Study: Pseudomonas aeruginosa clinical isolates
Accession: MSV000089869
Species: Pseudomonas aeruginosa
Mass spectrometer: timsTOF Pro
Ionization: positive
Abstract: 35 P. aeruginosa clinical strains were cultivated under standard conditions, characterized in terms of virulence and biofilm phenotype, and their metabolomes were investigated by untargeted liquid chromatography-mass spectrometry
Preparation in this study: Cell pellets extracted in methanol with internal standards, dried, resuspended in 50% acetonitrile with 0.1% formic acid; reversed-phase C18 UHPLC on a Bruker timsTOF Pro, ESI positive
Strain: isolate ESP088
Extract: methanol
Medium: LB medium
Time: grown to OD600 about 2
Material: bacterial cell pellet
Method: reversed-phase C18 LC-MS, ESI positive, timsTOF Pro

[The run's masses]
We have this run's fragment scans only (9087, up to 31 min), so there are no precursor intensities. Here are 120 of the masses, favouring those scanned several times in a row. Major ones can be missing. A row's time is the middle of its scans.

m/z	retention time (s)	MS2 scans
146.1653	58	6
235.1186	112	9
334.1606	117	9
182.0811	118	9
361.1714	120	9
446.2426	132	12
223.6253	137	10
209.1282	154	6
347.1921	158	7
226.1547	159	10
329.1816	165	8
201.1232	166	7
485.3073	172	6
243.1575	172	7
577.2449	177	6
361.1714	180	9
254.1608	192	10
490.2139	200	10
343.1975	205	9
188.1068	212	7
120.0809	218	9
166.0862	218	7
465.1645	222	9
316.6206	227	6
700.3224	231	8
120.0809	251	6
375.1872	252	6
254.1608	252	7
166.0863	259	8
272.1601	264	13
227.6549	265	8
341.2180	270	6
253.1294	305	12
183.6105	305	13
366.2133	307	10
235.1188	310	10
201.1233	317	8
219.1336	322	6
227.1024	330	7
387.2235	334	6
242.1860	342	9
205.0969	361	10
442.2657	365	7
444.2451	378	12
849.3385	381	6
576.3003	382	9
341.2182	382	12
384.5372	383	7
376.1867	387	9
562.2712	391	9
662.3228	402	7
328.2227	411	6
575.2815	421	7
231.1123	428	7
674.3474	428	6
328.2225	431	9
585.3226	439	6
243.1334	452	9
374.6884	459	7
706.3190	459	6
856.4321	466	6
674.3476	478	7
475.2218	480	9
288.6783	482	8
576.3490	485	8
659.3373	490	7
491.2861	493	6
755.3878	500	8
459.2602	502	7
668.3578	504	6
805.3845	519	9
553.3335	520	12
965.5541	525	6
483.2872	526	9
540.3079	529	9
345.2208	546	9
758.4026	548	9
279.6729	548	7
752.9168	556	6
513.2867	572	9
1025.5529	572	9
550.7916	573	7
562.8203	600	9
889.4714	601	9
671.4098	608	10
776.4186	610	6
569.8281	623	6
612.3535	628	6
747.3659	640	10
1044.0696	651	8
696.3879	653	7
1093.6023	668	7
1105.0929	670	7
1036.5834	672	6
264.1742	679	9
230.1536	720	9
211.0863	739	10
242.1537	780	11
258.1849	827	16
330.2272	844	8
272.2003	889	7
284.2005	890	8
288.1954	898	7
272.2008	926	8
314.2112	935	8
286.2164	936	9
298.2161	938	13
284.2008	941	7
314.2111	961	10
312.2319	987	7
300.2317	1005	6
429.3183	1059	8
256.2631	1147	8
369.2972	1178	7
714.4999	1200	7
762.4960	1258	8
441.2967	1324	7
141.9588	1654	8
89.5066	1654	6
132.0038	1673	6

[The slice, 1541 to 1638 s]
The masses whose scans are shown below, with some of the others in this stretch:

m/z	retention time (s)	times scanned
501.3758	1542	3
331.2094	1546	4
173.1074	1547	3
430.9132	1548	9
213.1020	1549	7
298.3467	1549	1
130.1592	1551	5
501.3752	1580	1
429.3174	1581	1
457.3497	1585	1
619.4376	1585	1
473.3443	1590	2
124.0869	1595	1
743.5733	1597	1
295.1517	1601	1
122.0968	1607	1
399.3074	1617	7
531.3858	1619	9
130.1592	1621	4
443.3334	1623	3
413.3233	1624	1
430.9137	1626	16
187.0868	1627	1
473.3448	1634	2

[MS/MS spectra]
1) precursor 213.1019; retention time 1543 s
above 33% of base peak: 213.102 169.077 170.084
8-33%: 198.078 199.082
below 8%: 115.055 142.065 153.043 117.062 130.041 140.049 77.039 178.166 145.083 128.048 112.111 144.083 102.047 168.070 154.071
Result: Ion C13H13N2O+, likely [M+H]+ of C13H12N2O; structure open. This scan alone may not settle the call.
Candidates for C13H12N2O [M+H]+, with the chance of each: Harmine, COc1ccc2c(c1)[nH]c1c(C)nccc12 30%; 6-Methoxyharman, COc1ccc2[nH]c3c(C)nccc3c2c1 15%; not listed 55%
Annotated peaks: 213.102 C13H13N2O+ (precursor); 198.078 C12H10N2O+•; 170.084 C11H10N2+•; 169.077 C11H9N2+ (C2H4O lost); 142.065 C10H8N+ (C3H5NO lost); 140.049 C10H6N+ (C3H7NO lost); 77.039 C6H5+

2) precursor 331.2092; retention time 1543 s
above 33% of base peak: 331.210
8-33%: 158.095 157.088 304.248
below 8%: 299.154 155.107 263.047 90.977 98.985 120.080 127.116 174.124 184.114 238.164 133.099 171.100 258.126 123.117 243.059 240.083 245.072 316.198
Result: Small ions: 123.117 C9H15+. Formula: undetermined. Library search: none.

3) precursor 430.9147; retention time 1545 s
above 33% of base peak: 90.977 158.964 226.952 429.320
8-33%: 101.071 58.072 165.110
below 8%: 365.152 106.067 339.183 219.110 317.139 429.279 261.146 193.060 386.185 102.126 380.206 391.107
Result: Likely salt cluster ion.

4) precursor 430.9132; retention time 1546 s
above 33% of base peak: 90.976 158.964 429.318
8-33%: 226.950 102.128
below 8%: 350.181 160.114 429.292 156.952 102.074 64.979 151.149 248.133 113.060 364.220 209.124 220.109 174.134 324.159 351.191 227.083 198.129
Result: Likely salt cluster ion.

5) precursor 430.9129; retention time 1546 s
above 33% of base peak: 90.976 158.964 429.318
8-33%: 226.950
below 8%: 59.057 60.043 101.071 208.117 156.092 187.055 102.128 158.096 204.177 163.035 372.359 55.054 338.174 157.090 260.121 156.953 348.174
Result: Likely salt cluster ion.

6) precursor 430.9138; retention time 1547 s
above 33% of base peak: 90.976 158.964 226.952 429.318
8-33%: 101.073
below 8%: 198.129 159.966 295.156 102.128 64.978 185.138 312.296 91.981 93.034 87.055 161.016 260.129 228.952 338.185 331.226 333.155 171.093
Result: Likely salt cluster ion.

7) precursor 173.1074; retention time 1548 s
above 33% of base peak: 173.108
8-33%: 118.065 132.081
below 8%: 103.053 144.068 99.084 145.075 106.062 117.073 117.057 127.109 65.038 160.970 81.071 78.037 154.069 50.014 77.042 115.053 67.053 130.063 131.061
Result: Composition C11H13N2+; not identified further.

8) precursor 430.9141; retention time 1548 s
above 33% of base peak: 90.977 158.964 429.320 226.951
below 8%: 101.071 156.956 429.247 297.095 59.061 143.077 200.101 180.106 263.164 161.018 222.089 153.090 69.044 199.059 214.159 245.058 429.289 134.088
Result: Likely salt cluster ion.

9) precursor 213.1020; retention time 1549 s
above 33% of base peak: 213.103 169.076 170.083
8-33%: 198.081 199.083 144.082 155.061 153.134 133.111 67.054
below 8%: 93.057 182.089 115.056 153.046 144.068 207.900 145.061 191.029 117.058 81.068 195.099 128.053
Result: Ion C13H13N2O+, likely [M+H]+ of C13H12N2O; structure open. This scan alone may not settle the call.
Candidates for C13H12N2O [M+H]+, with the chance of each: Harmine, COc1ccc2c(c1)[nH]c1c(C)nccc12 30%; 6-Methoxyharman, COc1ccc2[nH]c3c(C)nccc3c2c1 15%; not listed 55%
Annotated peaks: 213.103 C13H13N2O+ (precursor); 170.083 C11H10N2+•; 169.076 C11H9N2+ (C2H4O lost); 155.061 C10H7N2+ (C3H6O lost); 93.057 C6H7N+•; 67.054 C5H7+

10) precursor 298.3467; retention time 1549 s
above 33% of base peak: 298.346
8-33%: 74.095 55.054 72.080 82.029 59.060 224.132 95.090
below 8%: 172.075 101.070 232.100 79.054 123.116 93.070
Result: Tentative composition C20H44N+.

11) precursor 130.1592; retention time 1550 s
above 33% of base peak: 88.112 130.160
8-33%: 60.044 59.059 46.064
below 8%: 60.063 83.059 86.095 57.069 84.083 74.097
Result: Composition C8H20N+; not identified further. Class: Organonitrogen compounds.
Annotated peaks: 130.160 C8H20N+ (precursor); 88.112 C5H14N+ (C3H6 lost); 86.095 C5H12N+ (C3H8 lost); 46.064 C2H8N+ (C6H12 lost)

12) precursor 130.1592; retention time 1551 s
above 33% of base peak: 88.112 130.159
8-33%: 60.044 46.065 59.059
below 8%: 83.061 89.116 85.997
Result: Composition C8H20N+; not identified further. Class: Organonitrogen compounds.
Annotated peaks: 130.159 C8H20N+ (precursor); 88.112 C5H14N+ (C3H6 lost); 46.065 C2H8N+ (C6H12 lost)

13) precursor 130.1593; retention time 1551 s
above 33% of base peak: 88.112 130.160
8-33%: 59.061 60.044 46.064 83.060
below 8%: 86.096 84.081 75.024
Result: Composition C8H20N+; not identified further. Class: Organonitrogen compounds.
Annotated peaks: 130.160 C8H20N+ (precursor); 88.112 C5H14N+ (C3H6 lost); 86.096 C5H12N+ (C3H8 lost)

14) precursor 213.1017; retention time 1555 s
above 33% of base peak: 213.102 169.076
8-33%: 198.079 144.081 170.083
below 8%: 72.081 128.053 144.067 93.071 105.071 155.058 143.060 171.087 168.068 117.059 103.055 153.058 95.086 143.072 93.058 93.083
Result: Tentative: Harmine (C13H12N2O, [M+H]+), COc1ccc2c(c1)[nH]c1c(C)nccc12, or a close isomer. (Alkaloids and derivatives > Harmala alkaloids).
Annotated peaks: 213.102 C13H13N2O+ (precursor); 198.079 C12H10N2O+•; 170.083 C11H10N2+•; 169.076 C11H9N2+ (C2H4O lost); 144.081 C10H10N+ (C3H3NO lost); 143.060 C9H7N2+ (C4H6O lost)

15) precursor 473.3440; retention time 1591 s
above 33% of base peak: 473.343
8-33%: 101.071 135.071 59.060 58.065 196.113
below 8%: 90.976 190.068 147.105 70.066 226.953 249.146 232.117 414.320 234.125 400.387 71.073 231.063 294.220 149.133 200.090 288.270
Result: Small ions: 149.133 C11H17+, 101.071 C4H9N2O+, 70.066 C4H8N+, 59.060 C2H7N2+, 58.065 C3H8N+. Often a marker: 70.066 (proline immonium); isomers are possible. Formula: undetermined. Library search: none.

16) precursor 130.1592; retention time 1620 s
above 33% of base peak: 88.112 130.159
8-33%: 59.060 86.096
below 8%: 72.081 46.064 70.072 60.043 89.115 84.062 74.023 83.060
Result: Composition C8H20N+; not identified further. Class: Organonitrogen compounds.
Annotated peaks: 130.159 C8H20N+ (precursor); 88.112 C5H14N+ (C3H6 lost); 86.096 C5H12N+ (C3H8 lost); 72.081 C4H10N+ (C4H10 lost); 46.064 C2H8N+ (C6H12 lost)

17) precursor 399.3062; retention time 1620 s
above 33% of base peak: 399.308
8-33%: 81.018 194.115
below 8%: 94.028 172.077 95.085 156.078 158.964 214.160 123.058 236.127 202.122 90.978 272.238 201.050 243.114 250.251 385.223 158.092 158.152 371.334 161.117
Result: Small ions: 161.117 C8H17O3+, 158.092 C6H12N3O2+, 95.085 C7H11+. Formula: undetermined. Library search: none.

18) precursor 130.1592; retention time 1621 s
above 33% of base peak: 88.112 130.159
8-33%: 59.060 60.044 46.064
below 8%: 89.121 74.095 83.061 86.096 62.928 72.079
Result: Composition C8H20N+; not identified further. Class: Organonitrogen compounds.
Annotated peaks: 130.159 C8H20N+ (precursor); 88.112 C5H14N+ (C3H6 lost); 46.064 C2H8N+ (C6H12 lost)

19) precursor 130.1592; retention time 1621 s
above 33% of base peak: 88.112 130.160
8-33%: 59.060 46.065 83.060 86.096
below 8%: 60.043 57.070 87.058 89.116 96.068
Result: Composition C8H20N+; not identified further. Class: Organonitrogen compounds.
Annotated peaks: 130.160 C8H20N+ (precursor); 88.112 C5H14N+ (C3H6 lost); 86.096 C5H12N+ (C3H8 lost); 57.070 C4H9+ (C4H11N lost); 46.065 C2H8N+ (C6H12 lost)

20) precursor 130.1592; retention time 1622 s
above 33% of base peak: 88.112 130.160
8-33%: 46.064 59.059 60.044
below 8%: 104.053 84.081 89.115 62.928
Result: Composition C8H20N+; not identified further. Class: Organonitrogen compounds.
Annotated peaks: 130.160 C8H20N+ (precursor); 88.112 C5H14N+ (C3H6 lost)

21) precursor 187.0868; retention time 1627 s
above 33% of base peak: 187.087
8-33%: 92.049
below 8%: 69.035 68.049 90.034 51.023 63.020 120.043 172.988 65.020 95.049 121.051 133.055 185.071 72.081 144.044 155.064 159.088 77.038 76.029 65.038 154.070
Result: [M+H]+ of C11H10N2O; best candidate, uncertain: Deoxyvasicinone, O=c1c2ccccc2nc2n1CCC2.

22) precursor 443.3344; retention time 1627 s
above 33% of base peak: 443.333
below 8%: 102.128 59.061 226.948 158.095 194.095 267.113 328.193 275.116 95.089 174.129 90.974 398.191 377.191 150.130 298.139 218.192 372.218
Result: Small ions: 102.128 C6H16N+, 59.061 C2H7N2+. Formula: undetermined. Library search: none.

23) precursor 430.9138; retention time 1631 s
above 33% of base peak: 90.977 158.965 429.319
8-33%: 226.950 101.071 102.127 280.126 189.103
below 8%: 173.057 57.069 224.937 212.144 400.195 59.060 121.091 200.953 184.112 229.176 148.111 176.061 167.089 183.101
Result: Likely salt cluster ion.

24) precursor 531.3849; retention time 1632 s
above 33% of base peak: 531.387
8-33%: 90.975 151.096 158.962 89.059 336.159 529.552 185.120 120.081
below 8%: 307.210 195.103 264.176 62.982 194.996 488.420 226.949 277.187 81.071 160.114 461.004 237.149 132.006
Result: Small ions: 120.081 C8H10N+. Often a marker: 120.081 (phenylalanine immonium); isomers are possible. Formula: undetermined. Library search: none.

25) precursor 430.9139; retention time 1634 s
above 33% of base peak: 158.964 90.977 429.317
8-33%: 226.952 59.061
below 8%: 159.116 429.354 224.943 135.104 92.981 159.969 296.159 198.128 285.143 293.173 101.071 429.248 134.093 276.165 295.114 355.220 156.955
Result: Likely salt cluster ion.

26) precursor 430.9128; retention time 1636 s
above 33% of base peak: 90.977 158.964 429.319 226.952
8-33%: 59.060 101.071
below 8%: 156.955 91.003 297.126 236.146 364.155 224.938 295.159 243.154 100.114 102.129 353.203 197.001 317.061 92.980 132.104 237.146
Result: Likely salt cluster ion.

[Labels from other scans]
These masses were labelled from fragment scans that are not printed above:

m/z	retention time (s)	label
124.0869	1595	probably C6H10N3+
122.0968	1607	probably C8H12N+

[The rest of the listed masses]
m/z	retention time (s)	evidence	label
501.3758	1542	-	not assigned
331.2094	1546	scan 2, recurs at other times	not assigned (perhaps background, or a peak's tail)
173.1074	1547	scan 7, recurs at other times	probably C11H13N2+ (perhaps background, or a peak's tail)
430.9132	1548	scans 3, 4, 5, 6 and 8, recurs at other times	probably a salt cluster ion (perhaps background, or a peak's tail)
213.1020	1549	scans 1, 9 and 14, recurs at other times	tentatively Harmine or an isomer, C13H12N2O [M+H]+ (perhaps background, or a peak's tail)
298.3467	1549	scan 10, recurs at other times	tentatively C20H44N+ (perhaps background, or a peak's tail)
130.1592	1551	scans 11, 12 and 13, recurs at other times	C8H20N+ (perhaps background, or a peak's tail)
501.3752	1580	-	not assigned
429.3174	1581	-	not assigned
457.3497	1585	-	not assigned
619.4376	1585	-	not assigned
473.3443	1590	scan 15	not assigned
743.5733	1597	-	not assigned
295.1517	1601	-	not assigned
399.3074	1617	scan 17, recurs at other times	not assigned (perhaps background, or a peak's tail)
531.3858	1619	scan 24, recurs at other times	not assigned (perhaps background, or a peak's tail)
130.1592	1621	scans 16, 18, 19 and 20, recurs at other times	C8H20N+ (perhaps background, or a peak's tail)
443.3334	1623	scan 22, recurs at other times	not assigned (perhaps background, or a peak's tail)
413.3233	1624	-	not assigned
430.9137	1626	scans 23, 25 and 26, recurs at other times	probably a salt cluster ion (perhaps background, or a peak's tail)
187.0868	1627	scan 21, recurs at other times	tentatively Deoxyvasicinone, C11H10N2O [M+H]+ (perhaps background, or a peak's tail)
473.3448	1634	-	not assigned